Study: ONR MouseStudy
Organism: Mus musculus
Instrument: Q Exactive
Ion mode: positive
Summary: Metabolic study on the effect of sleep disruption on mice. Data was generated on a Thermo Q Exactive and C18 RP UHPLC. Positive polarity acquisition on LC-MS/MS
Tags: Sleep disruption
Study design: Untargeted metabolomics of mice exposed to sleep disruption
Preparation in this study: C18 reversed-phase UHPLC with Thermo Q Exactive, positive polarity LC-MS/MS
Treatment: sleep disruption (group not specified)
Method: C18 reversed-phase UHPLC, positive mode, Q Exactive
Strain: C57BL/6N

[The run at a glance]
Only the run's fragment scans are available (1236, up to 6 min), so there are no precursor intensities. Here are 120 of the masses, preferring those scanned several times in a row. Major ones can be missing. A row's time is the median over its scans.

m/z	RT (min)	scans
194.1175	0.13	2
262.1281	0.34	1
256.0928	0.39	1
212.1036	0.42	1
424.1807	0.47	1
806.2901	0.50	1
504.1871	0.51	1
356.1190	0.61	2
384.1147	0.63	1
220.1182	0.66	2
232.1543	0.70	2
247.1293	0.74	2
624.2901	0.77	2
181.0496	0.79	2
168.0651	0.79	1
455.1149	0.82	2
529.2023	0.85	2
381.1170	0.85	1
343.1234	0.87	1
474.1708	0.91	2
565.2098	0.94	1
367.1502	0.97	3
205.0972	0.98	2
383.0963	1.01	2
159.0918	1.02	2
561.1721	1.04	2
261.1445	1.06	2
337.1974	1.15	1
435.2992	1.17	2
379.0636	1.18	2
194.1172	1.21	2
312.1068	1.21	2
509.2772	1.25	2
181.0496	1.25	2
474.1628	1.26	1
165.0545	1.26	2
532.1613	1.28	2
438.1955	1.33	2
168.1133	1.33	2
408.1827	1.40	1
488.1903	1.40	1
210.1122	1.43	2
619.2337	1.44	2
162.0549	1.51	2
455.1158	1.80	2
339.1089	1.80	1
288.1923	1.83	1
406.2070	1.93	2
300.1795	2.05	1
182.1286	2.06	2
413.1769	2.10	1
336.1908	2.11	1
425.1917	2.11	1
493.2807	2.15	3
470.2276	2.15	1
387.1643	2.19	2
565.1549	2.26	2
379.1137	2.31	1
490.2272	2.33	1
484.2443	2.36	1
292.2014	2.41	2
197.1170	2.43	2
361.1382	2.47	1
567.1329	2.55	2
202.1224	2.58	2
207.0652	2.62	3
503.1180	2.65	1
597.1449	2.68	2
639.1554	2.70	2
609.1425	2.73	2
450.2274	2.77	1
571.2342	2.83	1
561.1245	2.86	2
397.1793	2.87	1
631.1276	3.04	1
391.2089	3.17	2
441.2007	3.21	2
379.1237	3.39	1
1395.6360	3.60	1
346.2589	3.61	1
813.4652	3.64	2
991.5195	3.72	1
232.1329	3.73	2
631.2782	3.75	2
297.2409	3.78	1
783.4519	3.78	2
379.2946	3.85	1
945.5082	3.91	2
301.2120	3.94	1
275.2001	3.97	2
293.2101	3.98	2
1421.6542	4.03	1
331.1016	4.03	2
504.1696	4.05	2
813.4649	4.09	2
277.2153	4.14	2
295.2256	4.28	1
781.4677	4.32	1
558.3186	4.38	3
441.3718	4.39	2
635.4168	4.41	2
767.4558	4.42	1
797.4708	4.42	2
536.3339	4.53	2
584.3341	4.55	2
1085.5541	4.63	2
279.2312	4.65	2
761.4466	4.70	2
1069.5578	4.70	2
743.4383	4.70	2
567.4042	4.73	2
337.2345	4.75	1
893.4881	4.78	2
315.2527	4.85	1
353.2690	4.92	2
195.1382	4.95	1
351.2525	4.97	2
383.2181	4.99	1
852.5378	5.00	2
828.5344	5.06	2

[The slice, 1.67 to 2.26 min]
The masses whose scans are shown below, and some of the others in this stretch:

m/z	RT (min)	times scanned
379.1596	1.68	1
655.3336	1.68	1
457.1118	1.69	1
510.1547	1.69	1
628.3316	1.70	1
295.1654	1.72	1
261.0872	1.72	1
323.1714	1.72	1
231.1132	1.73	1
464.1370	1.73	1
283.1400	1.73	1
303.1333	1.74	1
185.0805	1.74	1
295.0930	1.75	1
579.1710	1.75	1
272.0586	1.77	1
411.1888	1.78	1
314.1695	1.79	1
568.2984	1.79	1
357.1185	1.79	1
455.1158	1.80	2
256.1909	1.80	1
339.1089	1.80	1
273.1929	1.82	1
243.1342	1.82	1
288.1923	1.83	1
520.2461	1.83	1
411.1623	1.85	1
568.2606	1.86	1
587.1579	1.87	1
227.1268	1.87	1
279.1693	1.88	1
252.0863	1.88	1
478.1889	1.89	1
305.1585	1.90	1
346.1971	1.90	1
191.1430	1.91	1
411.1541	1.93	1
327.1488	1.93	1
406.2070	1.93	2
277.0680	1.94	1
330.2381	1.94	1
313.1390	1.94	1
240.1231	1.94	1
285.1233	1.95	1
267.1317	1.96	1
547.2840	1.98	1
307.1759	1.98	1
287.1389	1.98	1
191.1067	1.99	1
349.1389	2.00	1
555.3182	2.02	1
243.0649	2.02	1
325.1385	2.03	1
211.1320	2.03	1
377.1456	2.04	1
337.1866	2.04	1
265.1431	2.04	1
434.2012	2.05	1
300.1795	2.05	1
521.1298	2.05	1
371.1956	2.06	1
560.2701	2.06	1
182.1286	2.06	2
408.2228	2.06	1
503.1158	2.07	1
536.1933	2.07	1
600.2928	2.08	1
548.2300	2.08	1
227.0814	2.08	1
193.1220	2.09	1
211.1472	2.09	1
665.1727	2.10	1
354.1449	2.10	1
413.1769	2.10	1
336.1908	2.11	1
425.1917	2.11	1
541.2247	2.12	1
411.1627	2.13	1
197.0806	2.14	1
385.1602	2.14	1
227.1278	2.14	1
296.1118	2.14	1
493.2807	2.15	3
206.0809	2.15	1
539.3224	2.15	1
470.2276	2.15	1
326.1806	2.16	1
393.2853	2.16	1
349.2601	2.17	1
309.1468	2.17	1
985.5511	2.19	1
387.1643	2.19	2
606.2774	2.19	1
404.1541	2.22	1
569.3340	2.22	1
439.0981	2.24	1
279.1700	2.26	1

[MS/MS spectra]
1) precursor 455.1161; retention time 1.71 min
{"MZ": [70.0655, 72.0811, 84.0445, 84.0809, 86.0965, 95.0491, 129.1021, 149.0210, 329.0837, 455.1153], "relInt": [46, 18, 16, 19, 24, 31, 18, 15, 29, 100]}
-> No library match. No formula scored well. By mass alone: 86.0965 C5H12N+, 84.0809 C5H10N+, 84.0445 C4H6NO+, 72.0811 C4H10N+, 70.0655 C4H8N+.

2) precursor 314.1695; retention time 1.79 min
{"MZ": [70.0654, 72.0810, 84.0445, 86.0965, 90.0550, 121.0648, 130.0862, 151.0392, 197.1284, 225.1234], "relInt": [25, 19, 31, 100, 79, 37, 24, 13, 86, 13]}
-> Best ion formula, uncertain: C14H24N3O5+.
Annotated peaks:
- 225.1234 C11H17N2O3+
- 197.1284 C10H17N2O2+
- 151.0392 C8H7O3+
- 130.0862 C6H12NO2+
- 121.0648 C8H9O+
- 90.0550 C3H8NO2+
- 86.0965 C5H12N+
- 84.0445 C4H6NO+
- 72.0810 C4H10N+
- 70.0654 C4H8N+

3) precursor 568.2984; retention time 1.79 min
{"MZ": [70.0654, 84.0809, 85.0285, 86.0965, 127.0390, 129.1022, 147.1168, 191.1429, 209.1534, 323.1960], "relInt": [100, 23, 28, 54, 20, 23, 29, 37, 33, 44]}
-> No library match. No formula scored well. By mass alone: 147.1168 C11H15+, 86.0965 C5H12N+, 85.0285 C4H5O2+, 84.0809 C5H10N+, 70.0654 C4H8N+.

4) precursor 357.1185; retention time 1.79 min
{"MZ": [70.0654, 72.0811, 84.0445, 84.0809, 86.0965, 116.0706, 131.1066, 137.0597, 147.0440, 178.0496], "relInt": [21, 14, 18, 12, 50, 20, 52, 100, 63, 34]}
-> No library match. Candidate ion formulas, none certain: C17H17N4O5+ 0.33. By mass alone: 116.0706 C5H10NO2+, 86.0965 C5H12N+, 84.0809 C5H10N+, 84.0445 C4H6NO+, 72.0811 C4H10N+, 70.0654 C4H8N+.

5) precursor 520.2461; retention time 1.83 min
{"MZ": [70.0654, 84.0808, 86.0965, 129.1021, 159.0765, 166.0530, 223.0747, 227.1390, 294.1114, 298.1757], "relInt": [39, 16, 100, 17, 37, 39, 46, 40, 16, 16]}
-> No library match. No formula scored well. By mass alone: 159.0765 C6H11N2O3+, 86.0965 C5H12N+, 84.0808 C5H10N+, 70.0654 C4H8N+.

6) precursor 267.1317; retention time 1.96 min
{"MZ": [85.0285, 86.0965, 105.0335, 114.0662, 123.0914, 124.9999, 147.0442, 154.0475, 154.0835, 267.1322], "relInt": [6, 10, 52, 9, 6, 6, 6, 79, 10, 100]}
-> Best ion formula, uncertain: C11H20N2NaO4+.
Structure candidates for C11H20N2O4 [M+Na]+, most likely first:
- 0.20 isoleucyl-hydroxyproline, CCC(C)C(N)C(=O)N1CC(O)CC1C(=O)O
- 0.09 CC(C)CC(N)C(=O)N1CC(O)CC1C(=O)O
- 0.71 other
Annotated peaks:
- 267.1322 precursor
- 154.0835 C6H13NNaO2+
- 154.0475 C5H9NNaO3+
- 147.0442 C9H7O2+
- 123.0914 C7H11N2+
- 105.0335 C7H5O+
- 86.0965 C5H12N+
- 85.0285 C4H5O2+

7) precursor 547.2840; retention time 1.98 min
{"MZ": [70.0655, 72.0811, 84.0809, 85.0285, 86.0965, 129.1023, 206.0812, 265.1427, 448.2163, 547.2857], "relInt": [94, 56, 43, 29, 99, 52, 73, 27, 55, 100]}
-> Best ion formula, uncertain: C24H40N6NaO7+. This ion alone may not settle the call.
Annotated peaks:
- 547.2857 precursor
- 448.2163 C19H31N5NaO6+
- 206.0812 C11H12NO3+
- 129.1023 C6H13N2O+
- 86.0965 C5H12N+
- 85.0285 C4H5O2+
- 84.0809 C5H10N+
- 72.0811 C4H10N+
- 70.0655 C4H8N+

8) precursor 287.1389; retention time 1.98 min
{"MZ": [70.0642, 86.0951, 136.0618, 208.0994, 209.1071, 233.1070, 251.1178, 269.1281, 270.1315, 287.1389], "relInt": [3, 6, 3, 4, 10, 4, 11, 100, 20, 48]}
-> Ion C16H19N2O3+, likely [M+H]+ of C16H18N2O3; structure open.
Structure candidates for C16H18N2O3 [M+H]+, most likely first:
- 0.11 OCC(O)C(O)CCc1nccc2c1[nH]c1ccccc12 (in silico)
- 0.89 other
Annotated peaks:
- 287.1389 precursor
- 269.1281 C16H17N2O2+
- 251.1178 C16H15N2O+
- 209.1071 C14H13N2+

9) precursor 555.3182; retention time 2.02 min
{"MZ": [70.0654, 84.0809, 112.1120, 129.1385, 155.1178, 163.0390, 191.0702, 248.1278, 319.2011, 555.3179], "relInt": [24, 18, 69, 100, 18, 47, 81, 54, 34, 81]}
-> Ion C30H43N4O6+, likely [M+H]+ of C30H42N4O6; structure open.
Annotated peaks:
- 555.3179 precursor
- 319.2011 C18H27N2O3+
- 248.1278 C14H18NO3+
- 191.0702 C11H11O3+
- 163.0390 C9H7O3+
- 155.1178 C8H15N2O+
- 129.1385 C7H17N2+
- 112.1120 C7H14N+
- 84.0809 C5H10N+
- 70.0654 C4H8N+

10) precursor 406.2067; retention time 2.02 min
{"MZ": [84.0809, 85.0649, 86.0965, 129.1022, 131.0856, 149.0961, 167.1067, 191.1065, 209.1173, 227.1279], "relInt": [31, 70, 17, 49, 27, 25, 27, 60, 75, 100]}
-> Composition C18H32NO9+; not identified further.
Annotated peaks:
- 227.1279 C12H19O4+
- 209.1173 C12H17O3+
- 191.1065 C12H15O2+
- 167.1067 C10H15O2+
- 149.0961 C10H13O+
- 131.0856 C10H11+
- 85.0649 C5H9O+

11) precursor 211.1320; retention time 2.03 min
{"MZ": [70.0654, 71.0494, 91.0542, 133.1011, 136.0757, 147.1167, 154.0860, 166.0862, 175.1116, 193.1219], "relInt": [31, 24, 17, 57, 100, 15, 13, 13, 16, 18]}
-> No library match. No formula scored well. Neutral losses: H2O to 193.1219, 2 H2O to 175.1116, CH2O2 + H2O to 147.1167. By mass alone: 147.1167 C11H15+, 133.1011 C10H13+, 91.0542 C7H7+, 71.0494 C4H7O+.

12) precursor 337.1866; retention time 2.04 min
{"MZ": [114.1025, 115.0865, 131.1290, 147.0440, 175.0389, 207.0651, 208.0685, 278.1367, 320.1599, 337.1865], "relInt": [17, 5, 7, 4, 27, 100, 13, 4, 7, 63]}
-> [M+H]+ of C16H24N4O4; best candidate, uncertain: Sinapoylagmatine, COc1cc(C=CC(=O)NCCCCN=C(N)N)cc(OC)c1O. Likely class: Cinnamic acids and derivatives.
Structure candidates for C16H24N4O4 [M+H]+, most likely first:
- 0.64 Sinapoylagmatine, COc1cc(C=CC(=O)NCCCCN=C(N)N)cc(OC)c1O
- 0.36 other
Annotated peaks:
- 337.1865 precursor
- 320.1599 C16H22N3O4+
- 207.0651 C11H11O4+
- 175.0389 C10H7O3+
- 147.0440 C9H7O2+
- 131.1290 C5H15N4+
- 115.0865 C5H11N2O+
- 114.1025 C5H12N3+

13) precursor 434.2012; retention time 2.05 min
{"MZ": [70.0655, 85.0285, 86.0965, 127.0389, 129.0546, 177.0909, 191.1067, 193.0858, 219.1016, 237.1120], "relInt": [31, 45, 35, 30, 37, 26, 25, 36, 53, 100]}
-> Composition C19H32NO10+; not identified further.
Annotated peaks:
- 237.1120 C13H17O4+
- 219.1016 C13H15O3+
- 193.0858 C11H13O3+
- 191.1067 C12H15O2+
- 177.0909 C11H13O2+
- 129.0546 C6H9O3+
- 127.0389 C6H7O3+
- 85.0285 C4H5O2+

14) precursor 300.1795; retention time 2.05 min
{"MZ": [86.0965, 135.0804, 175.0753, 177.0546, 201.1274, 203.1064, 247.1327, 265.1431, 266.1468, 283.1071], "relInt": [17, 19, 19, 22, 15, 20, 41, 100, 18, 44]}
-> Ion C15H26NO5+, likely [M+NH4]+ of C15H22O5; structure open.
Annotated peaks:
- 265.1431 C15H21O4+
- 247.1327 C15H19O3+
- 203.1064 C13H15O2+
- 201.1274 C14H17O+
- 135.0804 C9H11O+

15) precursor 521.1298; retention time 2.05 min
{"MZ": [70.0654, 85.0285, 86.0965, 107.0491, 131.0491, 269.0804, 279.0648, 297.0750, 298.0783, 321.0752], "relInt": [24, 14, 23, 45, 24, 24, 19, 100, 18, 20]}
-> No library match. Candidate ion formulas, none certain: C25H21N4O9+ 0.17. By mass alone: 86.0965 C5H12N+, 85.0285 C4H5O2+, 70.0654 C4H8N+.

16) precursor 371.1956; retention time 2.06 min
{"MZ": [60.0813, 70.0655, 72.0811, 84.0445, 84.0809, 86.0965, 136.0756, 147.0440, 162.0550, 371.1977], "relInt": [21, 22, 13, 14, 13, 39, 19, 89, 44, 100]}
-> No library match. Candidate ion formulas, none certain: C21H27N2O4+ 0.47. By mass alone: 86.0965 C5H12N+, 84.0809 C5H10N+, 84.0445 C4H6NO+, 72.0811 C4H10N+, 70.0655 C4H8N+, 60.0813 C3H10N+.

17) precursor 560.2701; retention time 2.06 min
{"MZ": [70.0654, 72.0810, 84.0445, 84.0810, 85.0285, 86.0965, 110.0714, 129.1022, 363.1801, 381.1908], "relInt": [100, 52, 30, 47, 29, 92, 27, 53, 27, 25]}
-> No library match. No formula scored well. By mass alone: 86.0965 C5H12N+, 85.0285 C4H5O2+, 84.0810 C5H10N+, 84.0445 C4H6NO+, 72.0810 C4H10N+, 70.0654 C4H8N+.

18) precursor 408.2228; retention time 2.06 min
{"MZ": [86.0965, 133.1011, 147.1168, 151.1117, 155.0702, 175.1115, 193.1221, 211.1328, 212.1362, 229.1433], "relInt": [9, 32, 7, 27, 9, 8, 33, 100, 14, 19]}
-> Composition C18H34NO9+; not identified further.
Annotated peaks:
- 229.1433 C12H21O4+
- 211.1328 C12H19O3+
- 193.1221 C12H17O2+
- 175.1115 C12H15O+
- 155.0702 C8H11O3+
- 151.1117 C10H15O+
- 147.1168 C11H15+
- 133.1011 C10H13+

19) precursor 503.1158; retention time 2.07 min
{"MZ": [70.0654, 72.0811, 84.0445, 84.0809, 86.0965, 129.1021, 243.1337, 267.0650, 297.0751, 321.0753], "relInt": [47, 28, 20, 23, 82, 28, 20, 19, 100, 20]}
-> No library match. No formula scored well. By mass alone: 86.0965 C5H12N+, 84.0809 C5H10N+, 84.0445 C4H6NO+, 72.0811 C4H10N+, 70.0654 C4H8N+.

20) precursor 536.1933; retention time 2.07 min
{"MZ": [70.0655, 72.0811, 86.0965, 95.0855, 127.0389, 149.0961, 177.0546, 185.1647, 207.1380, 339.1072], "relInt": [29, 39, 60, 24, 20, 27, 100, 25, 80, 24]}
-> Composition C22H34NO14+; not identified further.
Annotated peaks:
- 339.1072 C16H19O8+
- 207.1380 C13H19O2+
- 177.0546 C10H9O3+
- 149.0961 C10H13O+
- 127.0389 C6H7O3+
- 95.0855 C7H11+

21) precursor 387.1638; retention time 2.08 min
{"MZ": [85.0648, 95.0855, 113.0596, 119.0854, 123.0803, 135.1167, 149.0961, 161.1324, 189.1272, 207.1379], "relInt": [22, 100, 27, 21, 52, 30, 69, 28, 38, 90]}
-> Best ion formula, uncertain: C18H27O9+. This scan alone may not settle the call.
Annotated peaks:
- 207.1379 C13H19O2+
- 189.1272 C13H17O+
- 161.1324 C12H17+
- 149.0961 C10H13O+
- 135.1167 C10H15+
- 123.0803 C8H11O+
- 119.0854 C9H11+
- 113.0596 C6H9O2+
- 95.0855 C7H11+
- 85.0648 C5H9O+

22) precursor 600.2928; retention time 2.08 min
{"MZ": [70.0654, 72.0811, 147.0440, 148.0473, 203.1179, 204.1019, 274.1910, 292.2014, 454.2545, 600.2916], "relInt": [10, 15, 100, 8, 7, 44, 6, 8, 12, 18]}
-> Best ion formula, uncertain: C31H42N3O9+.
Annotated peaks:
- 600.2916 precursor
- 454.2545 C22H36N3O7+
- 292.2014 C16H26N3O2+
- 274.1910 C16H24N3O+
- 204.1019 C12H14NO2+
- 203.1179 C12H15N2O+
- 147.0440 C9H7O2+
- 72.0811 C4H10N+
- 70.0654 C4H8N+

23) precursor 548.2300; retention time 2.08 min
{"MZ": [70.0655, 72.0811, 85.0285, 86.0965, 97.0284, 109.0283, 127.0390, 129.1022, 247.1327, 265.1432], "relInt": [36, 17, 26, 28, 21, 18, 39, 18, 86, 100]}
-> Composition C24H38NO13+; not identified further.
Annotated peaks:
- 265.1432 C15H21O4+
- 247.1327 C15H19O3+
- 127.0390 C6H7O3+
- 109.0283 C6H5O2+
- 97.0284 C5H5O2+
- 85.0285 C4H5O2+

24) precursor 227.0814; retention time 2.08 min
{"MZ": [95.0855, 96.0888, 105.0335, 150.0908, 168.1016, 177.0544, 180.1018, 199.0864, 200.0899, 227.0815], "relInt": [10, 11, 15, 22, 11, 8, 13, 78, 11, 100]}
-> Ion C13H11N2O2+, likely [M+H]+ of C13H10N2O2; structure open.
Annotated peaks:
- 227.0815 precursor
- 199.0864 C12H11N2O+
- 105.0335 C7H5O+

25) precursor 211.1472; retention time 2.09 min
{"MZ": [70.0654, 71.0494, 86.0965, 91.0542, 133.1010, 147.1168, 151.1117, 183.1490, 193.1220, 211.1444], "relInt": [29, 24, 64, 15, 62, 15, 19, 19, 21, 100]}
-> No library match. No formula scored well. Neutral losses: C6H6 to 133.1010. By mass alone: 147.1168 C11H15+, 133.1010 C10H13+, 91.0542 C7H7+.

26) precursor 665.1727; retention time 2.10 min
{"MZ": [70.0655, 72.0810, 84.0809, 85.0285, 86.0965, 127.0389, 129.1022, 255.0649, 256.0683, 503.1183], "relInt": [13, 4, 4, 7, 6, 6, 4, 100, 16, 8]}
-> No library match. No formula scored well. By mass alone: 86.0965 C5H12N+, 85.0285 C4H5O2+, 70.0655 C4H8N+.

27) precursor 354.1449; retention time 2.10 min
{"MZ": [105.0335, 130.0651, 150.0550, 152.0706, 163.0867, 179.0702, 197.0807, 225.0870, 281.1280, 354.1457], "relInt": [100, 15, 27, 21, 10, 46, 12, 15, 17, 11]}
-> Ion C19H20N3O4+, likely [M+H]+ of C19H19N3O4; structure open.
Annotated peaks:
- 354.1457 precursor
- 281.1280 C17H17N2O2+
- 225.0870 C10H13N2O4+
- 197.0807 C10H13O4+
- 179.0702 C10H11O3+
- 163.0867 C9H11N2O+
- 152.0706 C8H10NO2+
- 150.0550 C8H8NO2+
- 130.0651 C9H8N+
- 105.0335 C7H5O+

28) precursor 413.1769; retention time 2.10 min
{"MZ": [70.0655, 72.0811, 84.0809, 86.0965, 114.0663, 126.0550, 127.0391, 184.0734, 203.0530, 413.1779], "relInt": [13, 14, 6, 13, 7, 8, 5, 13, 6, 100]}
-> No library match. No formula scored well. By mass alone: 127.0391 C6H7O3+, 86.0965 C5H12N+, 84.0809 C5H10N+, 72.0811 C4H10N+, 70.0655 C4H8N+.

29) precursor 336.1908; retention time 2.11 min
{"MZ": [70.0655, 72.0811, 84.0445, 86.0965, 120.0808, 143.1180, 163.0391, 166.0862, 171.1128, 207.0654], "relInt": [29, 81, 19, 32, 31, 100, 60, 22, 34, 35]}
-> Ion C17H26N3O4+, likely [M+H]+ of C17H25N3O4; structure open.
Structure candidates for C17H25N3O4 [M+H]+, most likely first:
- 0.08 Gly-Leu-Phe, CC(C)CC(NC(=O)CN)C(=O)NC(Cc1ccccc1)C(=O)O
- 0.06 Ala-Val-Phe, CC(N)C(=O)NC(C(=O)NC(Cc1ccccc1)C(=O)O)C(C)C
- 0.04 Val-Ala-Phe, CC(NC(=O)C(N)C(C)C)C(=O)NC(Cc1ccccc1)C(=O)O
- 0.82 other
Annotated peaks:
- 207.0654 C11H11O4+
- 171.1128 C8H15N2O2+
- 166.0862 C9H12NO2+
- 163.0391 C9H7O3+
- 143.1180 C7H15N2O+
- 120.0808 C8H10N+
- 86.0965 C5H12N+
- 84.0445 C4H6NO+
- 72.0811 C4H10N+
- 70.0655 C4H8N+

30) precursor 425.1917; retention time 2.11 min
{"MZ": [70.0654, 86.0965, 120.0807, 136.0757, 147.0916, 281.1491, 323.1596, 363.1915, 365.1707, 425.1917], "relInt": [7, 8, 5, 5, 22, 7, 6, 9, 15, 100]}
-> Best ion formula, uncertain: C20H29N2O8+.
Annotated peaks:
- 425.1917 precursor
- 365.1707 C18H25N2O6+
- 363.1915 C19H27N2O5+
- 323.1596 C16H23N2O5+
- 281.1491 C14H21N2O4+
- 147.0916 C9H11N2+
- 136.0757 C8H10NO+
- 120.0807 C8H10N+
- 86.0965 C5H12N+
- 70.0654 C4H8N+

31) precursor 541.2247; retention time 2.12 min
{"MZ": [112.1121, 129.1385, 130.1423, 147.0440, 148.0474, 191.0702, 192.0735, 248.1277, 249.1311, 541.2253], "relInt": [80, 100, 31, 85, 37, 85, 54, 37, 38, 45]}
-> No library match. No formula scored well. By mass alone: 129.1385 C7H17N2+, 112.1121 C7H14N+.

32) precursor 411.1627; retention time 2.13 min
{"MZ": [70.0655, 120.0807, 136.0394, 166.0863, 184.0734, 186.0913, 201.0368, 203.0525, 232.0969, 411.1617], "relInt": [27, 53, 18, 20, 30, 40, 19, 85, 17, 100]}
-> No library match. No formula scored well. By mass alone: 120.0807 C8H10N+, 70.0655 C4H8N+.

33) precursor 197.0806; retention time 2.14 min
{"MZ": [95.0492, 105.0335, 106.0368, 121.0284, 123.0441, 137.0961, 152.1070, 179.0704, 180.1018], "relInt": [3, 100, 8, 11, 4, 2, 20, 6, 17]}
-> Ion C10H13O4+, likely [M+H]+ of C10H12O4; structure open.
Structure candidates for C10H12O4 [M+H]+, most likely first:
- 0.14 2,3-dihydroxypropyl benzoate, O=C(OCC(O)CO)c1ccccc1
- 0.03 3,3-dihydroxypropyl benzoate, O=C(OCCC(O)O)c1ccccc1
- 0.83 other
Annotated peaks:
- 179.0704 C10H11O3+
- 123.0441 C7H7O2+
- 121.0284 C7H5O2+
- 105.0335 C7H5O+

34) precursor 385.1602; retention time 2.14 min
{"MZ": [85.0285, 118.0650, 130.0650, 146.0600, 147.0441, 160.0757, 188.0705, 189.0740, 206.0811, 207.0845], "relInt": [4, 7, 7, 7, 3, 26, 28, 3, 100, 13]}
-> Ion C17H25N2O8+, likely [M+NH4]+ of C17H21NO8; structure open.
Structure candidates for C17H21NO8 [M+NH4]+, most likely first:
- 0.12 O=C(O)C(Cc1c[nH]c2ccccc12)OC1OC(CO)C(O)C(O)C1O (in silico)
- 0.88 other
Annotated peaks:
- 206.0811 C11H12NO3+
- 188.0705 C11H10NO2+
- 160.0757 C10H10NO+
- 146.0600 C9H8NO+
- 130.0650 C9H8N+
- 118.0650 C8H8N+
- 85.0285 C4H5O2+

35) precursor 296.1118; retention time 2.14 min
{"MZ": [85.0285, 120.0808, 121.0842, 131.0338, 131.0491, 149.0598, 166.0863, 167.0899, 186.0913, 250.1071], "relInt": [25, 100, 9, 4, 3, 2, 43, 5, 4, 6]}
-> Ion C14H18NO6+, likely [M+H]+ of C14H17NO6; structure open.
Structure candidates for C14H17NO6 [M+H]+, most likely first:
- 0.20 O=C(CCC(O)C(=O)O)NC(Cc1ccccc1)C(=O)O (in silico)
- 0.03 2-[[(1R)-1-carboxy-2-phenylethyl]amino]pentanedioic acid, O=C(O)CCC(NC(Cc1ccccc1)C(=O)O)C(=O)O
- 0.77 other
Annotated peaks:
- 250.1071 C13H16NO4+
- 166.0863 C9H12NO2+
- 120.0808 C8H10N+
- 85.0285 C4H5O2+

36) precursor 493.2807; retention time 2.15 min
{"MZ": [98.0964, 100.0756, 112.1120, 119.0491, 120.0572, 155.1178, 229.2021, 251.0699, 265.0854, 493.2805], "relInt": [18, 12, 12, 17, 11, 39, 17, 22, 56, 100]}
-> Tentatively O=C1C2c3cc(ccc3OC2c2ccc(O)cc2)C2CC(O)=NCCCN1CCCCNCCCN2 or a related isomer (C28H36N4O4, [M+H]+).
Structure candidates for C28H36N4O4 [M+H]+, most likely first:
- 0.35 O=C1C2c3cc(ccc3OC2c2ccc(O)cc2)C2CC(O)=NCCCN1CCCCNCCCN2
- 0.12 O=C1CC2NCCCNCCCCN(CCCN1)C(=O)C=Cc1ccc(O)c(c1)Oc1ccc2cc1
- 0.11 O=C1CC2NCCCNCCCCN(CCCN1)C(=O)C1c3c(cccc32)OC1c1ccc(O)cc1
- 0.06 O=C1CC2NCCCCNCCCN(CCCN1)C(=O)C1c3cc2ccc3OC1c1ccc(O)cc1
- 0.36 other
Annotated peaks:
- 493.2805 precursor
- 265.0854 C17H13O3+
- 251.0699 C16H11O3+
- 229.2021 C11H25N4O+
- 155.1178 C8H15N2O+
- 120.0572 C8H8O+•
- 119.0491 C8H7O+
- 112.1120 C7H14N+
- 100.0756 C5H10NO+
- 98.0964 C6H12N+

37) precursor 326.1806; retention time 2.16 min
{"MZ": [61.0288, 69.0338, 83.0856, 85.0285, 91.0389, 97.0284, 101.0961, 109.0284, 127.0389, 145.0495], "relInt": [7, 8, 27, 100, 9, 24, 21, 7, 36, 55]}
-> Ion C13H28NO8+, likely [M+NH4]+ of C13H24O8; structure open.
Annotated peaks:
- 145.0495 C6H9O4+
- 127.0389 C6H7O3+
- 109.0284 C6H5O2+
- 101.0961 C6H13O+
- 97.0284 C5H5O2+
- 91.0389 C3H7O3+
- 85.0285 C4H5O2+
- 83.0856 C6H11+
- 69.0338 C4H5O+
- 61.0288 C2H5O2+

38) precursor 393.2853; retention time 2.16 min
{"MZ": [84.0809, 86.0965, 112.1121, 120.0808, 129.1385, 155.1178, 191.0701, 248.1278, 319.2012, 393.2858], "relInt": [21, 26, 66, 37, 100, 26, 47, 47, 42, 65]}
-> Ion C21H37N4O3+, likely [M+H]+ of C21H36N4O3; structure open.
Structure candidates for C21H36N4O3 [M+H]+, most likely first:
- 0.15 COc1ccc(C=CC(=O)NCCCNCCCCNCCCN)cc1OC (in silico)
- 0.85 other
Annotated peaks:
- 393.2858 precursor
- 319.2012 C18H27N2O3+
- 248.1278 C14H18NO3+
- 191.0701 C11H11O3+
- 155.1178 C8H15N2O+
- 129.1385 C7H17N2+
- 120.0808 C8H10N+
- 112.1121 C7H14N+
- 86.0965 C5H12N+
- 84.0809 C5H10N+

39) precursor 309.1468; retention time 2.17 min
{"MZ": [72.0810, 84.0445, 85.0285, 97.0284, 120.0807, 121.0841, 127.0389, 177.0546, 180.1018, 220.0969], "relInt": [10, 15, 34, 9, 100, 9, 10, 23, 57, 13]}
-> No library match. Candidate ion formulas, none certain: C12H25N2O5S+ 0.38. By mass alone: 120.0807 C8H10N+, 85.0285 C4H5O2+, 84.0445 C4H6NO+, 72.0810 C4H10N+.

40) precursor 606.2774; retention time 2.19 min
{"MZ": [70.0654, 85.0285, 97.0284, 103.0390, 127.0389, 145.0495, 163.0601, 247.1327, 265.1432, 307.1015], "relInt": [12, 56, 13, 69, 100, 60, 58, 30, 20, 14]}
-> Ion C27H44NO14+, likely [M+NH4]+ of C27H40O14; structure open.
Structure candidates for C27H40O14 [M+NH4]+, most likely first:
- 0.16 CC(=CC=CC1(O)C2(C)COC1(C)CC(OC1OC(COC(=O)CC(C)(O)CC(=O)O)C(O)C(O)C1O)C2)C(=O)O
- 0.06 CC(C=CC1(O)C2(C)COC1(C)CC(OC1OC(COC(=O)CC(C)(O)CC(=O)O)C(O)C(O)C1O)C2)=CC(=O)O (in silico)
- 0.78 other
Annotated peaks:
- 307.1015 C12H19O9+
- 265.1432 C15H21O4+
- 247.1327 C15H19O3+
- 163.0601 C6H11O5+
- 145.0495 C6H9O4+
- 127.0389 C6H7O3+
- 103.0390 C4H7O3+
- 97.0284 C5H5O2+
- 85.0285 C4H5O2+

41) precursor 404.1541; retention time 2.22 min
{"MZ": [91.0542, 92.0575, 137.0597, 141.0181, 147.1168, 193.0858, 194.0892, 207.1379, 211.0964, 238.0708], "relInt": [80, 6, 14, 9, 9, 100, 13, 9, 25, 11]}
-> Ion C17H26NO10+, likely [M+NH4]+ of C17H22O10; structure open. Likely class: Organooxygen compounds.
Structure candidates for C17H22O10 [M+NH4]+, most likely first:
- 0.07 O=C(Cc1ccccc1)OCC(CO)OC1OC(C(=O)O)C(O)C(O)C1O (in silico)
- 0.04 O=C(Cc1ccccc1)OCC(O)COC1OC(C(=O)O)C(O)C(O)C1O (in silico)
- 0.89 other
Annotated peaks:
- 238.0708 C11H12NO5+
- 211.0964 C11H15O4+
- 207.1379 C13H19O2+
- 193.0858 C11H13O3+
- 147.1168 C11H15+
- 141.0181 C6H5O4+
- 137.0597 C8H9O2+
- 91.0542 C7H7+

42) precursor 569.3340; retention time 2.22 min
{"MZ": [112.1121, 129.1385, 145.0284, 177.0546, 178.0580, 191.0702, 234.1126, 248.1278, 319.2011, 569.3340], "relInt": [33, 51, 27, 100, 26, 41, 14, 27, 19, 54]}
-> Ion C31H45N4O6+, likely [M+H]+ of C31H44N4O6; structure open.
Structure candidates for C31H44N4O6 [M+H]+, most likely first:
- 0.06 COc1cc(C=CC(=O)N(CCCN)CCCCNCCCNC(=O)C=Cc2ccc(OC)c(OC)c2)ccc1O (in silico)
- 0.05 COc1cc(C=CC(=O)N(CCCN)CCCCN(CCCN)C(=O)C=Cc2ccc(OC)c(OC)c2)ccc1O (in silico)
- 0.89 other
Annotated peaks:
- 569.3340 precursor
- 319.2011 C18H27N2O3+
- 248.1278 C14H18NO3+
- 234.1126 C13H16NO3+
- 191.0702 C11H11O3+
- 177.0546 C10H9O3+
- 145.0284 C9H5O2+
- 129.1385 C7H17N2+
- 112.1121 C7H14N+

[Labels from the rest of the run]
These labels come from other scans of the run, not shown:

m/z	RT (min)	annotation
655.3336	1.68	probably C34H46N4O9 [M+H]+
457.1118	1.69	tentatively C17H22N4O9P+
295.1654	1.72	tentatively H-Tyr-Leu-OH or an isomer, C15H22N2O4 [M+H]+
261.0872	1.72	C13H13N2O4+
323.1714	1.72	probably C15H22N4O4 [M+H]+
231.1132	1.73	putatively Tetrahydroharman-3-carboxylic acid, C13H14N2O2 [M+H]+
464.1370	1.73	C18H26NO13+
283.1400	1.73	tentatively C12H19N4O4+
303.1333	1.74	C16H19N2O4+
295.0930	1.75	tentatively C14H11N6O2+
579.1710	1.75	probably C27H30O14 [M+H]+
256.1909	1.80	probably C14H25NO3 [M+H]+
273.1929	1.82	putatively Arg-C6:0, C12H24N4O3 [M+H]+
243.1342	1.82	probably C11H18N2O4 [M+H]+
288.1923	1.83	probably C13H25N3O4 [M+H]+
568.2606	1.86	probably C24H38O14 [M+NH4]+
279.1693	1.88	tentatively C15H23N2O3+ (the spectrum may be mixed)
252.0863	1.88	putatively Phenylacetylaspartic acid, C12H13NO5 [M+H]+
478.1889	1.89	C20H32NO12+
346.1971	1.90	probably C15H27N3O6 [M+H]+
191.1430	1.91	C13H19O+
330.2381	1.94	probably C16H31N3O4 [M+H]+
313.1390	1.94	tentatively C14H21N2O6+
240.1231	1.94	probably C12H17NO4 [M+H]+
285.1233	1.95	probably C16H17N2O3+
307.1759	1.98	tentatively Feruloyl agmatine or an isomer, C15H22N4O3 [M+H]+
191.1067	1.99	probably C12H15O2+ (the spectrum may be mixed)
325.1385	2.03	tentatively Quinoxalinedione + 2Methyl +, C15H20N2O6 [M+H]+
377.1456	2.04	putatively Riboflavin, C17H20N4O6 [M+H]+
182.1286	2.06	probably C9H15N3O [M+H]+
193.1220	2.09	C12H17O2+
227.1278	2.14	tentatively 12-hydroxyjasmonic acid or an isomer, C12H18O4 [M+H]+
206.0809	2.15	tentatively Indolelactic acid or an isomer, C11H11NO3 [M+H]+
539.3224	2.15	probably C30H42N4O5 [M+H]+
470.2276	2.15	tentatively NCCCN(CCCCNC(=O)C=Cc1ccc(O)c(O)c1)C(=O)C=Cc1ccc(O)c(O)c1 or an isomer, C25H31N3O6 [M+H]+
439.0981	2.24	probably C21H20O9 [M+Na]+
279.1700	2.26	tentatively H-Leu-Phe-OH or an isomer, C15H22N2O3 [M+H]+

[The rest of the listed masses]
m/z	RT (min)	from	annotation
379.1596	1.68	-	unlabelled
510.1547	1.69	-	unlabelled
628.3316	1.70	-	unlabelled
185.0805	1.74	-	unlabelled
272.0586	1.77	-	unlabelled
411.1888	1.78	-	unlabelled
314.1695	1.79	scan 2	tentatively C14H24N3O5+
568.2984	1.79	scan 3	unlabelled
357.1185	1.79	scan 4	unlabelled
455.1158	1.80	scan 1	unlabelled
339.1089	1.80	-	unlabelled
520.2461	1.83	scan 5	unlabelled
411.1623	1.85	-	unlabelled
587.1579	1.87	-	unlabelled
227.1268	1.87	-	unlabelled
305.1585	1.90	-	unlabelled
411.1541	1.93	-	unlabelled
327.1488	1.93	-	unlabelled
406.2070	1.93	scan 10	C18H32NO9+
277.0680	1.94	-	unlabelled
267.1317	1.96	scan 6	tentatively C11H20N2NaO4+
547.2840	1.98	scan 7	tentatively C24H40N6NaO7+
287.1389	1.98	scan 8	probably C16H18N2O3 [M+H]+
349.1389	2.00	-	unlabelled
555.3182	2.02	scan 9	probably C30H42N4O6 [M+H]+
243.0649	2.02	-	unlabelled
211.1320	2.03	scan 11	unlabelled
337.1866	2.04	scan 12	tentatively Sinapoylagmatine, C16H24N4O4 [M+H]+
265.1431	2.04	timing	probably [M+H-H2O]+ of the molecule that gives 300.1795 (C15H22O5)
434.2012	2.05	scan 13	C19H32NO10+
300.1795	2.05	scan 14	probably C15H22O5 [M+NH4]+
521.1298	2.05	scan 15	unlabelled
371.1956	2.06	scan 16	unlabelled
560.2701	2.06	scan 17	unlabelled
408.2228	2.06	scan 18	C18H34NO9+
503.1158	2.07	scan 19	unlabelled
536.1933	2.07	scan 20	C22H34NO14+
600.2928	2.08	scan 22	tentatively C31H42N3O9+
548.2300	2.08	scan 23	C24H38NO13+
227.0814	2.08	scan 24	probably C13H10N2O2 [M+H]+
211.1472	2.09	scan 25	unlabelled
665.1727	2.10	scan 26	unlabelled
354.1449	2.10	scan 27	probably C19H19N3O4 [M+H]+
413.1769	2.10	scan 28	unlabelled
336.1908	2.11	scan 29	probably C17H25N3O4 [M+H]+
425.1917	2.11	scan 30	tentatively C20H29N2O8+
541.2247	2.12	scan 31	unlabelled
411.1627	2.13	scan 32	unlabelled
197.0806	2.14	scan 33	probably C10H12O4 [M+H]+
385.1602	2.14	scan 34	probably C17H21NO8 [M+NH4]+
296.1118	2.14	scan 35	probably C14H17NO6 [M+H]+
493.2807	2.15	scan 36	tentatively O=C1C2c3cc(ccc3OC2c2ccc(O)cc2)C2CC(O)=NCCCN1CCCCNCCCN2 or an isomer, C28H36N4O4 [M+H]+
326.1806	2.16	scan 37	probably C13H24O8 [M+NH4]+
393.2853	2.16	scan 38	probably C21H36N4O3 [M+H]+
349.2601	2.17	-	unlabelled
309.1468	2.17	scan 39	unlabelled
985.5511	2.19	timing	probably [2M+H]+ of the molecule that gives 493.2807 (C28H36N4O4)
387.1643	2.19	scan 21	tentatively C18H27O9+
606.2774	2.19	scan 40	probably C27H40O14 [M+NH4]+
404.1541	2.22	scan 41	probably C17H22O10 [M+NH4]+
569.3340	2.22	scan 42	probably C31H44N4O6 [M+H]+

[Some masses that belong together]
- At 2.05 min, 2 masses probably come from one molecule, C15H22O5: 300.1795 [M+NH4]+ and 265.1431 [M+H-H2O]+.
- At 2.15 min, 2 masses probably come from one molecule, tentatively O=C1C2c3cc(ccc3OC2c2ccc(O)cc2)C2CC(O)=NCCCN1CCCCNCCCN2 or an isomer (C28H36N4O4): 493.2807 [M+H]+ and 985.5511 [2M+H]+.